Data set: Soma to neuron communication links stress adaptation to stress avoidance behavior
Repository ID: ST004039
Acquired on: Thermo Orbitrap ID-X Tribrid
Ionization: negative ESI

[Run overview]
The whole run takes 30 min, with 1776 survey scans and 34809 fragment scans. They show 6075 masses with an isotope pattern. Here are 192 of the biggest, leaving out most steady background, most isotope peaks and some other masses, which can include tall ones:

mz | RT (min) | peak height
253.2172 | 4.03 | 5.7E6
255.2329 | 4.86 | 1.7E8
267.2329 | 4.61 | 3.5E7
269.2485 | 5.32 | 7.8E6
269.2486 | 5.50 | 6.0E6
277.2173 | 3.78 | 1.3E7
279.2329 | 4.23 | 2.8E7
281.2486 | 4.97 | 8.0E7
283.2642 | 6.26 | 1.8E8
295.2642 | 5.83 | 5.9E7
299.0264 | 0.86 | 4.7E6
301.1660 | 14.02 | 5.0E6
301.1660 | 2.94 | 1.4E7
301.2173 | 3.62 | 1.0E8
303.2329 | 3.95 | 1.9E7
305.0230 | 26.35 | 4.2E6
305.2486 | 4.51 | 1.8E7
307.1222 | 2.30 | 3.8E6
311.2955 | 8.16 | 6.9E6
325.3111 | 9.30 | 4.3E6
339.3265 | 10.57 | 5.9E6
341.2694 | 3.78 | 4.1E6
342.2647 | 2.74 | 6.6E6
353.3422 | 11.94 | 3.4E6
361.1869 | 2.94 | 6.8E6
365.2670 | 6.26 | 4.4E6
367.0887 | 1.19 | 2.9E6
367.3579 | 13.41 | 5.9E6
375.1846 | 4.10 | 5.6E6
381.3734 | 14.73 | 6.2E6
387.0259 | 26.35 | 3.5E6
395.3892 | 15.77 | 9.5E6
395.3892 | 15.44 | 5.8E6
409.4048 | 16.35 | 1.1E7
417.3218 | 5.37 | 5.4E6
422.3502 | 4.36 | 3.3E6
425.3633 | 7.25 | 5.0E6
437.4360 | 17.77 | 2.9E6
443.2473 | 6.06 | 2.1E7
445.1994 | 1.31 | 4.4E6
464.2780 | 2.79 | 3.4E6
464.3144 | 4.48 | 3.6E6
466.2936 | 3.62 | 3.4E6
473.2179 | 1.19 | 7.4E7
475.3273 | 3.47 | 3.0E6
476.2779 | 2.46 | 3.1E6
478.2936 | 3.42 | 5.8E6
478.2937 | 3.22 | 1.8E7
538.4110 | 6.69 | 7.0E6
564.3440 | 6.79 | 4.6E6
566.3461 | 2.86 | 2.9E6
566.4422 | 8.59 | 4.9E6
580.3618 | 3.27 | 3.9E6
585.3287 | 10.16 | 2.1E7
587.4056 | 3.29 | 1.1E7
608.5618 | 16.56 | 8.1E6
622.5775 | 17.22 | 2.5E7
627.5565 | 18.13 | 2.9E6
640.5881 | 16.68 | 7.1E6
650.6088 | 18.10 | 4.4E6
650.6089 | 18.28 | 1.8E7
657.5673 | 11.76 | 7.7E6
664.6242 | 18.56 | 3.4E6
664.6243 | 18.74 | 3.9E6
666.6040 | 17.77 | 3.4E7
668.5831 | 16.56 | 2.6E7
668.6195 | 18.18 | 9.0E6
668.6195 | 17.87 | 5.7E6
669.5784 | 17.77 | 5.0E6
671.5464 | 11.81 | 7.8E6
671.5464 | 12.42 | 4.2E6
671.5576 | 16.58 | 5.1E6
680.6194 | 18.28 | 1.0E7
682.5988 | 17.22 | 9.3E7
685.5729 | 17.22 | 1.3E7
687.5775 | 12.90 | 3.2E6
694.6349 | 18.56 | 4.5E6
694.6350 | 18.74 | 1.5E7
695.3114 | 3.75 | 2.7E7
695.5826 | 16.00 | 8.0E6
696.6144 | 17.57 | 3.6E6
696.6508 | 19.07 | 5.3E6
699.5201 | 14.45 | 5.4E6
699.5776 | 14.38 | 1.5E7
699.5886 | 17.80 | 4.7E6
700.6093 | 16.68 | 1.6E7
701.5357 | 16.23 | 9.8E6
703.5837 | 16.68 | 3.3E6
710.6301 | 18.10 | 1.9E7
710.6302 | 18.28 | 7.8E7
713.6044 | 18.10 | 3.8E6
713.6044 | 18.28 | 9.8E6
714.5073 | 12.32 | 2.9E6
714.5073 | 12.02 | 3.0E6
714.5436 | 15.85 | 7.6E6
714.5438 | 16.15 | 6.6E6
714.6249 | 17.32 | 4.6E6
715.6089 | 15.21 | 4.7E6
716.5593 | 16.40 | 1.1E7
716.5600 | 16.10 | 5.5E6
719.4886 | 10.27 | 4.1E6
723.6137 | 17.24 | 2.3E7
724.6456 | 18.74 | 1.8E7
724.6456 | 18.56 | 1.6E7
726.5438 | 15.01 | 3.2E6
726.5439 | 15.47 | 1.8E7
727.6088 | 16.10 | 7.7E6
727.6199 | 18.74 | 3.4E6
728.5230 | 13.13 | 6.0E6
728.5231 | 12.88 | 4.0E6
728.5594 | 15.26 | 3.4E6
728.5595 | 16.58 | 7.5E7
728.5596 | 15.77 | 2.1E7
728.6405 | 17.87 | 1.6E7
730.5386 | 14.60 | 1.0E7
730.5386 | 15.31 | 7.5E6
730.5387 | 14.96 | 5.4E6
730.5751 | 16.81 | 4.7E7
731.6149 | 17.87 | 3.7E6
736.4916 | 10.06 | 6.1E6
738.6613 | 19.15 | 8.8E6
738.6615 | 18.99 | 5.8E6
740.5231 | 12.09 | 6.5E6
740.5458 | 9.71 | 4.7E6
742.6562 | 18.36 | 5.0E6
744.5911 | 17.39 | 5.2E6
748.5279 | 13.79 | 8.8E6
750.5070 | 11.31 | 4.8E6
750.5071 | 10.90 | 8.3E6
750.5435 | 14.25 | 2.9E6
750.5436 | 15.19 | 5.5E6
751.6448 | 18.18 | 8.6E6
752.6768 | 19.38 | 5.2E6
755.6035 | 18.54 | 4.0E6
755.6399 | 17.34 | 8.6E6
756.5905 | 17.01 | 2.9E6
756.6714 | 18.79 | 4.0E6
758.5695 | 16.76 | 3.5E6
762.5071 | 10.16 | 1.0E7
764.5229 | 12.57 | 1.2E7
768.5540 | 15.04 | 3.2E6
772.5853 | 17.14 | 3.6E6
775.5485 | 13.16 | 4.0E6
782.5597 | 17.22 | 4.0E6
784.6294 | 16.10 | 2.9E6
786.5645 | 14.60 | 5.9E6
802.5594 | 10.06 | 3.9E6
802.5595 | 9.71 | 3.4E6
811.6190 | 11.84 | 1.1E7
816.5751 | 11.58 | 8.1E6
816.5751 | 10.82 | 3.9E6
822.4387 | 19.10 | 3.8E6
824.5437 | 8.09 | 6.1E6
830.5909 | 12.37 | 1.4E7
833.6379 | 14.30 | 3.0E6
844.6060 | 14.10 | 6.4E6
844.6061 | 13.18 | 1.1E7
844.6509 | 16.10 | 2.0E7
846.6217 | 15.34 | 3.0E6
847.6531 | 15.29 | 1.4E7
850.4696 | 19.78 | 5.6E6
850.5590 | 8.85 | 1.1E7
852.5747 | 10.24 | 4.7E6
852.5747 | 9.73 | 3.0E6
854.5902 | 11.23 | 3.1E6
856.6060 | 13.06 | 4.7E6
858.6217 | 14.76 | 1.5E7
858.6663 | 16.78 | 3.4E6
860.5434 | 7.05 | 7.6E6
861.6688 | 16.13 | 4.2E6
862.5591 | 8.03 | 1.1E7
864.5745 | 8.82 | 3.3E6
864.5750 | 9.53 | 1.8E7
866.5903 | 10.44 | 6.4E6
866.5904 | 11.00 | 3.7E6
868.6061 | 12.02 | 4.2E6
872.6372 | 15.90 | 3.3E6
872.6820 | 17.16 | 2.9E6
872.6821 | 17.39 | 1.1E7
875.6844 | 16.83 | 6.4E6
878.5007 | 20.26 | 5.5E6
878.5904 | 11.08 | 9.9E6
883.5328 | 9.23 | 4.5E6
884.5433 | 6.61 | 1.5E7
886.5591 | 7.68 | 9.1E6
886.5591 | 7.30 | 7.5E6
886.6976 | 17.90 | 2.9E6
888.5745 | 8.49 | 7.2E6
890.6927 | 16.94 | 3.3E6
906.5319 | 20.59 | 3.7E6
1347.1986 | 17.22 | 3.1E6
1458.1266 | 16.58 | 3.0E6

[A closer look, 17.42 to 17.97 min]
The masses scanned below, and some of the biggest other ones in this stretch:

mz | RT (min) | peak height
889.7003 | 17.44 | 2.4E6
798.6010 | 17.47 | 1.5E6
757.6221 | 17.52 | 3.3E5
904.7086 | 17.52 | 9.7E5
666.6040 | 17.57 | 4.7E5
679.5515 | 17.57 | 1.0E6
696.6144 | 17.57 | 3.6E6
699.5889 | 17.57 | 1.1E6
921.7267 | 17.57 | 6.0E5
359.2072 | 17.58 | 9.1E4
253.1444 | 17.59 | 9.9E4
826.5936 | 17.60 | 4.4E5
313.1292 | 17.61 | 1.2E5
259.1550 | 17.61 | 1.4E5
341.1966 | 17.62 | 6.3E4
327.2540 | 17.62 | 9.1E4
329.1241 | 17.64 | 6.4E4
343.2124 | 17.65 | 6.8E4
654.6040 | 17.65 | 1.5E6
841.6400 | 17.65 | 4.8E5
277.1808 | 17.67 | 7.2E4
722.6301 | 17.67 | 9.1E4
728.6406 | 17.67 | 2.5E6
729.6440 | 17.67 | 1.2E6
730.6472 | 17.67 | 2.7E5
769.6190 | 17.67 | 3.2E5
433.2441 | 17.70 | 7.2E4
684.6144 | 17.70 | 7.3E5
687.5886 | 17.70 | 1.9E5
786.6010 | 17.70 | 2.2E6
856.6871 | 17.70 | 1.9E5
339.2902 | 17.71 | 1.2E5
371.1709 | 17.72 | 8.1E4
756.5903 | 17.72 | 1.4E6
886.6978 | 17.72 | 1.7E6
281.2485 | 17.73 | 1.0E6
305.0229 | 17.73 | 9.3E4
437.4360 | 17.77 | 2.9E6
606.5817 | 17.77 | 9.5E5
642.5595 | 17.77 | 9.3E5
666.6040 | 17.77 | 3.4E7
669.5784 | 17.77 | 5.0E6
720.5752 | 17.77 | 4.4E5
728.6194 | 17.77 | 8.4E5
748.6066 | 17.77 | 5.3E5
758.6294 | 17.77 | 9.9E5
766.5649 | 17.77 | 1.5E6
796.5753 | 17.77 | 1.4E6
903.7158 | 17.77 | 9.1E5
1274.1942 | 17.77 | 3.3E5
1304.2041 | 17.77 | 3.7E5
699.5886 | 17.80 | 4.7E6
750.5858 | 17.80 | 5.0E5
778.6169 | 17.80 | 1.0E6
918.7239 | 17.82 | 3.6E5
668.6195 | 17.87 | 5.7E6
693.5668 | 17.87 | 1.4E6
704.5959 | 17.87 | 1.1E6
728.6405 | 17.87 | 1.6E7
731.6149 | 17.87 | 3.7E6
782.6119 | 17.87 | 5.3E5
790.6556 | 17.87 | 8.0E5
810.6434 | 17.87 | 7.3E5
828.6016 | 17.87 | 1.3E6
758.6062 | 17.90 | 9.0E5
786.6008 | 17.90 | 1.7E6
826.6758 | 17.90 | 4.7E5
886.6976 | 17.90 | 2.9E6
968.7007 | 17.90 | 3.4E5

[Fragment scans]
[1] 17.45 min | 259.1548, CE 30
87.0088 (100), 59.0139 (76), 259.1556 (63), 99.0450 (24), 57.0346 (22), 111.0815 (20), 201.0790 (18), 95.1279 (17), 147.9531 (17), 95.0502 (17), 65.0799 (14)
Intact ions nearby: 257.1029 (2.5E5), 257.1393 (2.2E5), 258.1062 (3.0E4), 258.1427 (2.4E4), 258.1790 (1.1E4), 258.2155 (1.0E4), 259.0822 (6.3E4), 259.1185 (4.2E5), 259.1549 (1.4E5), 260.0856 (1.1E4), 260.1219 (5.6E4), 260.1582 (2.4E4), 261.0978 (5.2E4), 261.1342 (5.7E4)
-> Composition C13H23O5-; not identified further.
Peak formulas, by exact mass: 57.0346 C3H5O-; 59.0139 C2H3O2-; 87.0088 C3H3O3-; 95.0502 C6H7O-; 99.0450 C5H7O2-; 111.0815 C7H11O-; 259.1556 C13H23O5- precursor

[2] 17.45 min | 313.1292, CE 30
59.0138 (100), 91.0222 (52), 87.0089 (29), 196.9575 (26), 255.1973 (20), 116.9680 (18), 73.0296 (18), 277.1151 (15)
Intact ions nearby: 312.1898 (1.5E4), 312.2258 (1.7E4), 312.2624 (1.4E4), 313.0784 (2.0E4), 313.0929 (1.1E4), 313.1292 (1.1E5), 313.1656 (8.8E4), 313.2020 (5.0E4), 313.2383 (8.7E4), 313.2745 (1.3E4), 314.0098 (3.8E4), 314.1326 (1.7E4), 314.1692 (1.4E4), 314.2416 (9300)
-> Composition C15H21O7-; not identified further. This ion alone may not settle the call.
Peak formulas, by exact mass: 59.0138 C2H3O2-; 73.0296 C3H5O2-; 87.0089 C3H3O3-

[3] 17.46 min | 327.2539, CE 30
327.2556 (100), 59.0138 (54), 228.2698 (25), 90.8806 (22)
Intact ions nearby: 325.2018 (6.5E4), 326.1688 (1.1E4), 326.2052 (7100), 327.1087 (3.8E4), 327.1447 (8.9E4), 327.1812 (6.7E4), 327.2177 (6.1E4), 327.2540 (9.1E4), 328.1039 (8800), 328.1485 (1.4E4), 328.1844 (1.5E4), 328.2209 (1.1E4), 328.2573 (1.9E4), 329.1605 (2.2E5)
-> Composition C19H35O4-; not identified further.
Peak formulas, by exact mass: 59.0138 C2H3O2-; 327.2556 C19H35O4- precursor

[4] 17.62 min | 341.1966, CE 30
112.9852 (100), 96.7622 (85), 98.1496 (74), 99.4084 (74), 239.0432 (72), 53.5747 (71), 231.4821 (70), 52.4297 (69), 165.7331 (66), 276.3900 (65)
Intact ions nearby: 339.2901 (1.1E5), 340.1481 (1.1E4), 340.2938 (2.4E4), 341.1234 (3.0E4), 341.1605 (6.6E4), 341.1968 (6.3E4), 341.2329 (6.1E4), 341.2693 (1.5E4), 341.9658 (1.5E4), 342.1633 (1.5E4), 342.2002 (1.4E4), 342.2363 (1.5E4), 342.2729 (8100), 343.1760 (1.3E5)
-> Composition C18H29O6-; not identified further. This scan alone may not settle the call. Much of the strong signal is not assigned to this ion. The spectrum may be mixed.

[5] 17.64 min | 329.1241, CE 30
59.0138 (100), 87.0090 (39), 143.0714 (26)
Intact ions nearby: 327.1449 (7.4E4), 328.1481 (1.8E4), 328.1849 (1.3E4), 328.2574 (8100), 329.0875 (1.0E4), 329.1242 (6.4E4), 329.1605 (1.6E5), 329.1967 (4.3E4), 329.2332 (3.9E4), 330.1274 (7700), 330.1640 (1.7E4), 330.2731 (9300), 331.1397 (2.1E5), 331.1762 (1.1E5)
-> Composition C15H21O8-; not identified further. This scan alone may not settle the call. The spectrum may be mixed.
Peak formulas, by exact mass: 59.0138 C2H3O2-; 87.0090 C3H3O3-; 143.0714 C7H11O3-

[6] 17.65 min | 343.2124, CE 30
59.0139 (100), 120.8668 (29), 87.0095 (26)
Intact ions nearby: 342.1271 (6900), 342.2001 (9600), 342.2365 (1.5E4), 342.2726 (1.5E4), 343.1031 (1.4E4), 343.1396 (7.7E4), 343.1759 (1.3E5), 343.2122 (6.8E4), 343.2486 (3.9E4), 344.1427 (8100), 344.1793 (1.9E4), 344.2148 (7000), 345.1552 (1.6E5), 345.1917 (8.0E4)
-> Best ion formula, uncertain: C18H31O6-. The spectrum may be mixed.
Peak formulas, by exact mass: 59.0139 C2H3O2-; 87.0095 C3H3O3-

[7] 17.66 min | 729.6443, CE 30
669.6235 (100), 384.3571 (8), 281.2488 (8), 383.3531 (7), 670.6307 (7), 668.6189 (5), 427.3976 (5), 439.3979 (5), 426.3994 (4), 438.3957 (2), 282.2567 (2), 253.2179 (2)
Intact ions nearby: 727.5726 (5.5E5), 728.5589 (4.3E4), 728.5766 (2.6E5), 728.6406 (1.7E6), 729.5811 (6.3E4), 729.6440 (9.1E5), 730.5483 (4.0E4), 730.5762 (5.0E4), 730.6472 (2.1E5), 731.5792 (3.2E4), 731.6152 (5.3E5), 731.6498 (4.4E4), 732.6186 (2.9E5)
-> Composition C43H86NO7-; not identified further. What was isolated is the M+1 isotope of that ion.

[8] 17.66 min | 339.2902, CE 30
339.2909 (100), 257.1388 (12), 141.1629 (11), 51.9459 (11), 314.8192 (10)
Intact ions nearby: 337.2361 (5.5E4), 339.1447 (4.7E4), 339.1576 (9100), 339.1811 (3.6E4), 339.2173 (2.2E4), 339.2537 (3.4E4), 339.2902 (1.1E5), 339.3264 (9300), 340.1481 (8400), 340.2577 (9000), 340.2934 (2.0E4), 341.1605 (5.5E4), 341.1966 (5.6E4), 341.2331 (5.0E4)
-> Best ion formula, uncertain: C21H39O3-. The spectrum may be mixed.

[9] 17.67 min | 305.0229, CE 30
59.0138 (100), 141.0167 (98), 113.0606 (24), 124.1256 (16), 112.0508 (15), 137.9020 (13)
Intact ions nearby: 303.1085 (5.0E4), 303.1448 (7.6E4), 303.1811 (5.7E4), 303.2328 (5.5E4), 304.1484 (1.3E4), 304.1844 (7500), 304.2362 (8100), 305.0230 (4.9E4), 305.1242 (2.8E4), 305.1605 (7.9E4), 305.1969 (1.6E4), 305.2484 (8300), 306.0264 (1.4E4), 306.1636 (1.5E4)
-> Probably not a sample metabolite as such: salt cluster ion, C8H12O8Na3-. The spectrum may be mixed.

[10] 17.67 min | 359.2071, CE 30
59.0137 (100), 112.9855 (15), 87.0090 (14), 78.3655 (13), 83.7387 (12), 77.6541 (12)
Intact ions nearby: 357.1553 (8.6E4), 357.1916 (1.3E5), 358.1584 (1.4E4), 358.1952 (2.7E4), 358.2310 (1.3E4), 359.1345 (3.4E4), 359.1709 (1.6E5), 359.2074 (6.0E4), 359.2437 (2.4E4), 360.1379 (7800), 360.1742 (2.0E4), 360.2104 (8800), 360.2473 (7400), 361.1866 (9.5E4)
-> Composition C18H31O7-; not identified further. The spectrum may be mixed.
Peak formulas, by exact mass: 59.0137 C2H3O2-; 87.0090 C3H3O3-

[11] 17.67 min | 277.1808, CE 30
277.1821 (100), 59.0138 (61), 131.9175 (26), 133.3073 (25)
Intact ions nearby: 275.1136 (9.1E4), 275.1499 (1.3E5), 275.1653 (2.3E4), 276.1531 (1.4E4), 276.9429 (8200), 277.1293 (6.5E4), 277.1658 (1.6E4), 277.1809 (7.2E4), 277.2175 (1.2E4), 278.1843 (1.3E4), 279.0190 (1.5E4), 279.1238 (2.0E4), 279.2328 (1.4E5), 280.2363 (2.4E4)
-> Composition C17H25O3-; not identified further. This scan alone may not settle the call. The spectrum may be mixed.
Peak formulas, by exact mass: 59.0138 C2H3O2-; 277.1821 C17H25O3- precursor

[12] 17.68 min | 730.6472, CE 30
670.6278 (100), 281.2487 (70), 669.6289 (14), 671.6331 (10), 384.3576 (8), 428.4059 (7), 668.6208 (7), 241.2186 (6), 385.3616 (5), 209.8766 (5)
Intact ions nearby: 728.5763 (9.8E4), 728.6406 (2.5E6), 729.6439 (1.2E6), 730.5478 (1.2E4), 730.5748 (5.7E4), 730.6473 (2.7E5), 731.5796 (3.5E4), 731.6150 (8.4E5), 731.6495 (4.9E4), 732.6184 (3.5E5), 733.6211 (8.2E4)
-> Best ion formula, uncertain: C43H86NO7-. What was isolated is the M+2 isotope of that ion.

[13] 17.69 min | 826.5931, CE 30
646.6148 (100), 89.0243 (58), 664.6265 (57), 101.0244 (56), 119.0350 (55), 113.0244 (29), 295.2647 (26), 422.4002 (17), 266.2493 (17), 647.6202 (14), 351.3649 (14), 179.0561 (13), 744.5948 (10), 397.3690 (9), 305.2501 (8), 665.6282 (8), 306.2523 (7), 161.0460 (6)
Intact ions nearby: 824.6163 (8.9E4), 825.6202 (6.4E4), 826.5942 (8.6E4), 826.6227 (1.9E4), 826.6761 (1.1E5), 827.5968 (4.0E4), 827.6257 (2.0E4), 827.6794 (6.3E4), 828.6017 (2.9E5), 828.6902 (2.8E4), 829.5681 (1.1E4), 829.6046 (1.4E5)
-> Formula: undetermined. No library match. The spectrum may be mixed.

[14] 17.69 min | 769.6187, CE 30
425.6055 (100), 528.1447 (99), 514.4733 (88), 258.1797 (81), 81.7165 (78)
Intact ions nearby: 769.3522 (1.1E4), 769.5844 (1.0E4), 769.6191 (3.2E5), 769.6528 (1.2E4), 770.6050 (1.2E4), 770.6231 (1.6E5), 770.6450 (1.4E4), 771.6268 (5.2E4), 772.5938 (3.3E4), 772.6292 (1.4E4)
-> Best ion formula, uncertain: C45H85O9-. This ion alone may not settle the call. Much of the strong signal is not assigned to this ion.

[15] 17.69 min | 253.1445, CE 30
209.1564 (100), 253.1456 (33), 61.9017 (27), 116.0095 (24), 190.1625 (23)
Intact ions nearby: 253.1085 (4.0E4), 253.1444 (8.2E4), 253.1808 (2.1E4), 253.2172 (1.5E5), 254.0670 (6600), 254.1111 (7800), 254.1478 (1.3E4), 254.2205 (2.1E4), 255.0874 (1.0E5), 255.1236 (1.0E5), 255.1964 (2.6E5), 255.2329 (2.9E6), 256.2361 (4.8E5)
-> Composition C14H21O4-; not identified further. This scan alone may not settle the call. The spectrum may be mixed.

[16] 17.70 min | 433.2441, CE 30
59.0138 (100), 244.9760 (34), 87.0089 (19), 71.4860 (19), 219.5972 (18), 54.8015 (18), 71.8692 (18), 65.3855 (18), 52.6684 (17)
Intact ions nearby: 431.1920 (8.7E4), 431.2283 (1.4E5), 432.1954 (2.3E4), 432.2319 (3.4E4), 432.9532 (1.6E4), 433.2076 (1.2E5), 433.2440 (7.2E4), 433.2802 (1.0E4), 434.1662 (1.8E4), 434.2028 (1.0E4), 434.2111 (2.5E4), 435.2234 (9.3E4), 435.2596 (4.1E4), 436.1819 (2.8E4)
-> Best ion formula, uncertain: C21H37O9-. This ion alone may not settle the call. Much of the strong signal is not assigned to this ion. The spectrum may be mixed.

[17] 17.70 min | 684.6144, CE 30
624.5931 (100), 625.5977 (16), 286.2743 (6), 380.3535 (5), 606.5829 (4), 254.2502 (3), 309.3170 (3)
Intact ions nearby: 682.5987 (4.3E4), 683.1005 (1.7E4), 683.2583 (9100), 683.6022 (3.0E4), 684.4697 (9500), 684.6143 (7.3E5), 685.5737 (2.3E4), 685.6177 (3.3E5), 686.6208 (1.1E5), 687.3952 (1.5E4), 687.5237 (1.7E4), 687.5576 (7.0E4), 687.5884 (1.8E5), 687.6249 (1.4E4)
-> Tentatively the lipid Cer 39:0;O3 (C39H79NO4, [M+CH3COO]-).
Peak formulas, by exact mass: 286.2743 C17H36NO2-; 380.3535 C24H46NO2-; 624.5931 C39H78NO4- (loss of C2H4O2)

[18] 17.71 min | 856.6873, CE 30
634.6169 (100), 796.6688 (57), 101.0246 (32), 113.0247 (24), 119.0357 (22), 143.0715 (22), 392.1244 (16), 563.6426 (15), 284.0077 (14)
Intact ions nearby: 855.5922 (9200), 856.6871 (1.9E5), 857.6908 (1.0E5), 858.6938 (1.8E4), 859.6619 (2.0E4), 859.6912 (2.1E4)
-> Ion C49H94NO10-, likely [M+CH3COO]- of C47H91NO8; structure open. Class: Sphingolipids.
Peak formulas, by exact mass: 101.0246 C4H5O3-; 113.0247 C5H5O3-; 119.0357 C4H7O4-; 143.0715 C7H11O3-; 796.6688 C47H90NO8- (loss of C2H4O2)

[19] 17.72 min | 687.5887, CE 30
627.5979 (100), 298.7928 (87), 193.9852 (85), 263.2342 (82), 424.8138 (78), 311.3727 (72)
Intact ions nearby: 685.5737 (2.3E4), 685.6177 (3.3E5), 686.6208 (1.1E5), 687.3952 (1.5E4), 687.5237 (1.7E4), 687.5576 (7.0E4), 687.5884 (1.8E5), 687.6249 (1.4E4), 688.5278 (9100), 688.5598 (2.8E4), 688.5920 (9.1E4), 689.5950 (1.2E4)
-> Appears at about the same time as scan 17, and together they fit one molecule, C39H79NO4, as [M+CH3COO]- there and [M+NO3]- here. Going by this scan only: Likely inorganic or metal-containing ion.

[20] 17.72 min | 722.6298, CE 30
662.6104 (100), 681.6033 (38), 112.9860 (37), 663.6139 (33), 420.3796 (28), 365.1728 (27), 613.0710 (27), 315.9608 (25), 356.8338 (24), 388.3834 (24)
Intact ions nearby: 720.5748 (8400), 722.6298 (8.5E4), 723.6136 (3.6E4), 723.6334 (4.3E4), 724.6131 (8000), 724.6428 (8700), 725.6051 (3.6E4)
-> Tentatively the lipid Cer 42:2;O3 (C42H81NO4, [M+CH3COO]-).

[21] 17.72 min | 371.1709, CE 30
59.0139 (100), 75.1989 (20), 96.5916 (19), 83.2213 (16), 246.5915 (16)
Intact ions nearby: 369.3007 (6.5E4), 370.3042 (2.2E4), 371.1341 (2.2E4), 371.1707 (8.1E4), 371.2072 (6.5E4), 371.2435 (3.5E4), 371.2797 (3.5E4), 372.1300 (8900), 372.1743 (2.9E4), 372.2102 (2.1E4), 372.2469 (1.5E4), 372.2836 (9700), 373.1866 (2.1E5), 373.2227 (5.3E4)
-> Composition C18H27O8-; not identified further. This scan alone may not settle the call. The spectrum may be mixed.
Peak formulas, by exact mass: 59.0139 C2H3O2-

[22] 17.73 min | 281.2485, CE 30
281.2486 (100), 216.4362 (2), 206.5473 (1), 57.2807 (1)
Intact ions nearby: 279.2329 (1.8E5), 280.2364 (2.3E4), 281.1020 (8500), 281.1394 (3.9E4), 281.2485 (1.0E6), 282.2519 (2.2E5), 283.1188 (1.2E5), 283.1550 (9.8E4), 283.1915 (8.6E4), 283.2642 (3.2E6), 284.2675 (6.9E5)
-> Best ion formula, uncertain: C18H33O2-. This scan alone may not settle the call.

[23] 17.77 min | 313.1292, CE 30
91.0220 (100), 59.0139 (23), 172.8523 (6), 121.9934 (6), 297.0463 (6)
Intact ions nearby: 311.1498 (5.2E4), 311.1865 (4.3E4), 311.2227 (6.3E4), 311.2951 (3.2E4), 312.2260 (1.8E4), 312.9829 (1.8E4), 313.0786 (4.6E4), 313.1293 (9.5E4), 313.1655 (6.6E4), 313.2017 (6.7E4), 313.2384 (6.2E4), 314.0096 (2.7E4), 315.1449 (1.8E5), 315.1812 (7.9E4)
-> Best ion formula, uncertain: C15H21O7-. This ion alone may not settle the call. Much of the strong signal is not assigned to this ion. The spectrum may be mixed.

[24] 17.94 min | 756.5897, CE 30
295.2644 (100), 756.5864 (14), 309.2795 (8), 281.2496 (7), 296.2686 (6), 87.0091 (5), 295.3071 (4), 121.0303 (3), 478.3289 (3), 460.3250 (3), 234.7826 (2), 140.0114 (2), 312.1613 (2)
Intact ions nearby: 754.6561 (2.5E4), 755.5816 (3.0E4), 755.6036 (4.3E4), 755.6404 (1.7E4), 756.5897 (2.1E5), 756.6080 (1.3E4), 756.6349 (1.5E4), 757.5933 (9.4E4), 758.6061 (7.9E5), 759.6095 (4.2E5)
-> Ion C43H83NO7P-, likely [M-H]- of C43H84NO7P; structure open.
Peak formulas, by exact mass: 87.0091 C3H3O3-; 281.2496 C18H33O2-; 295.2644 C19H35O2-; 309.2795 C20H37O2-; 756.5864 C43H83NO7P- precursor

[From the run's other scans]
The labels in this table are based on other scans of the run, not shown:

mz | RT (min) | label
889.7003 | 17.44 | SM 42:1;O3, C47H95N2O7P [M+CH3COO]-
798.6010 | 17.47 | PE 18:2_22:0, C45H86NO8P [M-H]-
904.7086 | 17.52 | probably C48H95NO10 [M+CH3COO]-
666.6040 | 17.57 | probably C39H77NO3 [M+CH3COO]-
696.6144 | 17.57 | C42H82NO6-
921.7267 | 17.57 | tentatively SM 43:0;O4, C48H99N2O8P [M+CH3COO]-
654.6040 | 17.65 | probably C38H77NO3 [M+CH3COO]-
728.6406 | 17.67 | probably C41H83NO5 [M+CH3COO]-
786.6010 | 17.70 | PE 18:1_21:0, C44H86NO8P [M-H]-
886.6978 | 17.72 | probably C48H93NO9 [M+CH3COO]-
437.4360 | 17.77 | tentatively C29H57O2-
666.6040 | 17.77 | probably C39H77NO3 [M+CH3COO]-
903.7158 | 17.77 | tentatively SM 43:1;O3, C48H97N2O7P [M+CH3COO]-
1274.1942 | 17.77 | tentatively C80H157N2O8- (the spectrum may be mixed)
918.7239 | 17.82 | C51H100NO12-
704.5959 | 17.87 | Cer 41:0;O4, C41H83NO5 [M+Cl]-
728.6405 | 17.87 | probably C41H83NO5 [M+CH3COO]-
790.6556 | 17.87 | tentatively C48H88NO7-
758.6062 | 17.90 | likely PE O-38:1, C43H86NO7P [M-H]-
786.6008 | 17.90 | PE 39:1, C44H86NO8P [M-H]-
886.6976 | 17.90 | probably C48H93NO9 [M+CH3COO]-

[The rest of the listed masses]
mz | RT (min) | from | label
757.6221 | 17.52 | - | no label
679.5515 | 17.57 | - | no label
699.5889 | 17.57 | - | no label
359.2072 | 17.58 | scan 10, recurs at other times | C18H31O7- (the spectrum may be mixed) (perhaps background, or a peak's tail)
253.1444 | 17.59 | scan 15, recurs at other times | probably C14H21O4- (the spectrum may be mixed) (perhaps background, or a peak's tail)
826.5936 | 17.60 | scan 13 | no label
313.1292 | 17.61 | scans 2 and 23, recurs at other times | probably C15H21O7- (perhaps background, or a peak's tail)
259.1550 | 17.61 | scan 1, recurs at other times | C13H23O5- (perhaps background, or a peak's tail)
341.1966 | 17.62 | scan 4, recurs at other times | probably C18H29O6- (the spectrum may be mixed) (perhaps background, or a peak's tail)
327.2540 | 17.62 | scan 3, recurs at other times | C19H35O4- (perhaps background, or a peak's tail)
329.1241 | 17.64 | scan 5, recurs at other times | probably C15H21O8- (the spectrum may be mixed) (perhaps background, or a peak's tail)
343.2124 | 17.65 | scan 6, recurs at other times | tentatively C18H31O6- (the spectrum may be mixed) (perhaps background, or a peak's tail)
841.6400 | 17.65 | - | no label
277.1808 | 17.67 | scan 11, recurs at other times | probably C17H25O3- (the spectrum may be mixed) (perhaps background, or a peak's tail)
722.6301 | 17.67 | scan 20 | tentatively Cer 42:2;O3, C42H81NO4 [M+CH3COO]-
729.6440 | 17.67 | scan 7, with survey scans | probably an isotope peak of 728.6406
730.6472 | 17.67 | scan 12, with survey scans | probably an isotope peak of 728.6406
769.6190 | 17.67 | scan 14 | tentatively C45H85O9- (the spectrum may be mixed)
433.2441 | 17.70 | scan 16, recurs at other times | tentatively C21H37O9- (the spectrum may be mixed) (perhaps background, or a peak's tail)
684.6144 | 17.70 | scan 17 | tentatively Cer 39:0;O3, C39H79NO4 [M+CH3COO]-
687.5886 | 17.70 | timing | probably [M+NO3]- of the molecule that gives 684.6144 (tentatively Cer 39:0;O3)
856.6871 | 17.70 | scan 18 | probably C47H91NO8 [M+CH3COO]-
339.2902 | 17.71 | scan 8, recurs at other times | tentatively C21H39O3- (the spectrum may be mixed) (perhaps background, or a peak's tail)
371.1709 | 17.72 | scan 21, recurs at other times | probably C18H27O8- (the spectrum may be mixed) (perhaps background, or a peak's tail)
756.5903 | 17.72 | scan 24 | probably C43H84NO7P [M-H]-
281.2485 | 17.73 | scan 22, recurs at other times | tentatively C18H33O2- (perhaps background, or a peak's tail)
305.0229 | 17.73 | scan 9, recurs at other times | probably a salt cluster ion (perhaps background, or a peak's tail)
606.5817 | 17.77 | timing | probably [M-H]- of the molecule that gives 666.6040 (C39H77NO3)
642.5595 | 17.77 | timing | probably [M+Cl]- of the molecule that gives 666.6040 (C39H77NO3)
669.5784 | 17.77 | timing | probably [M+NO3]- of the molecule that gives 666.6040 (C39H77NO3)
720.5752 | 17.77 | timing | probably [M+CF3COO]- of the molecule that gives 666.6040 (C39H77NO3)
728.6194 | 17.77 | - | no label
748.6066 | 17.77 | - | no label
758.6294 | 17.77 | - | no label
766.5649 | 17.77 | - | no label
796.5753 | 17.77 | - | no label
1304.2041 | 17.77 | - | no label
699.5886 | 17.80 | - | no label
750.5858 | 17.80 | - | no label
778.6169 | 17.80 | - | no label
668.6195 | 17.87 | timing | probably [M-H]- of the molecule that gives 704.5959 (Cer 41:0;O4)
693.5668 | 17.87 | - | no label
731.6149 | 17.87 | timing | probably [M+NO3]- of the molecule that gives 704.5959 (Cer 41:0;O4)
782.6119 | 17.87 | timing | probably [M+CF3COO]- of the molecule that gives 704.5959 (Cer 41:0;O4)
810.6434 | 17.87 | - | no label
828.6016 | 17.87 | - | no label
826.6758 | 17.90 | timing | probably [M-H]- of the molecule that gives 886.6976 (C48H93NO9)
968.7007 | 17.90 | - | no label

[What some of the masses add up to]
- At 17.70 min, 2 masses probably come from one molecule, tentatively Cer 39:0;O3 (C39H79NO4): 684.6144 [M+CH3COO]- and 687.5886 [M+NO3]-.
- At 17.77 min, 5 masses probably come from one molecule, C39H77NO3: 666.6040 [M+CH3COO]-, 606.5817 [M-H]-, 642.5595 [M+Cl]-, 669.5784 [M+NO3]- and 720.5752 [M+CF3COO]-.
- At 17.87 min, 4 masses probably come from one molecule, Cer 41:0;O4 (C41H83NO5): 704.5959 [M+Cl]-, 668.6195 [M-H]-, 731.6149 [M+NO3]- and 782.6119 [M+CF3COO]-.
- At 17.90 min, 2 masses probably come from one molecule, C48H93NO9: 886.6976 [M+CH3COO]- and 826.6758 [M-H]-.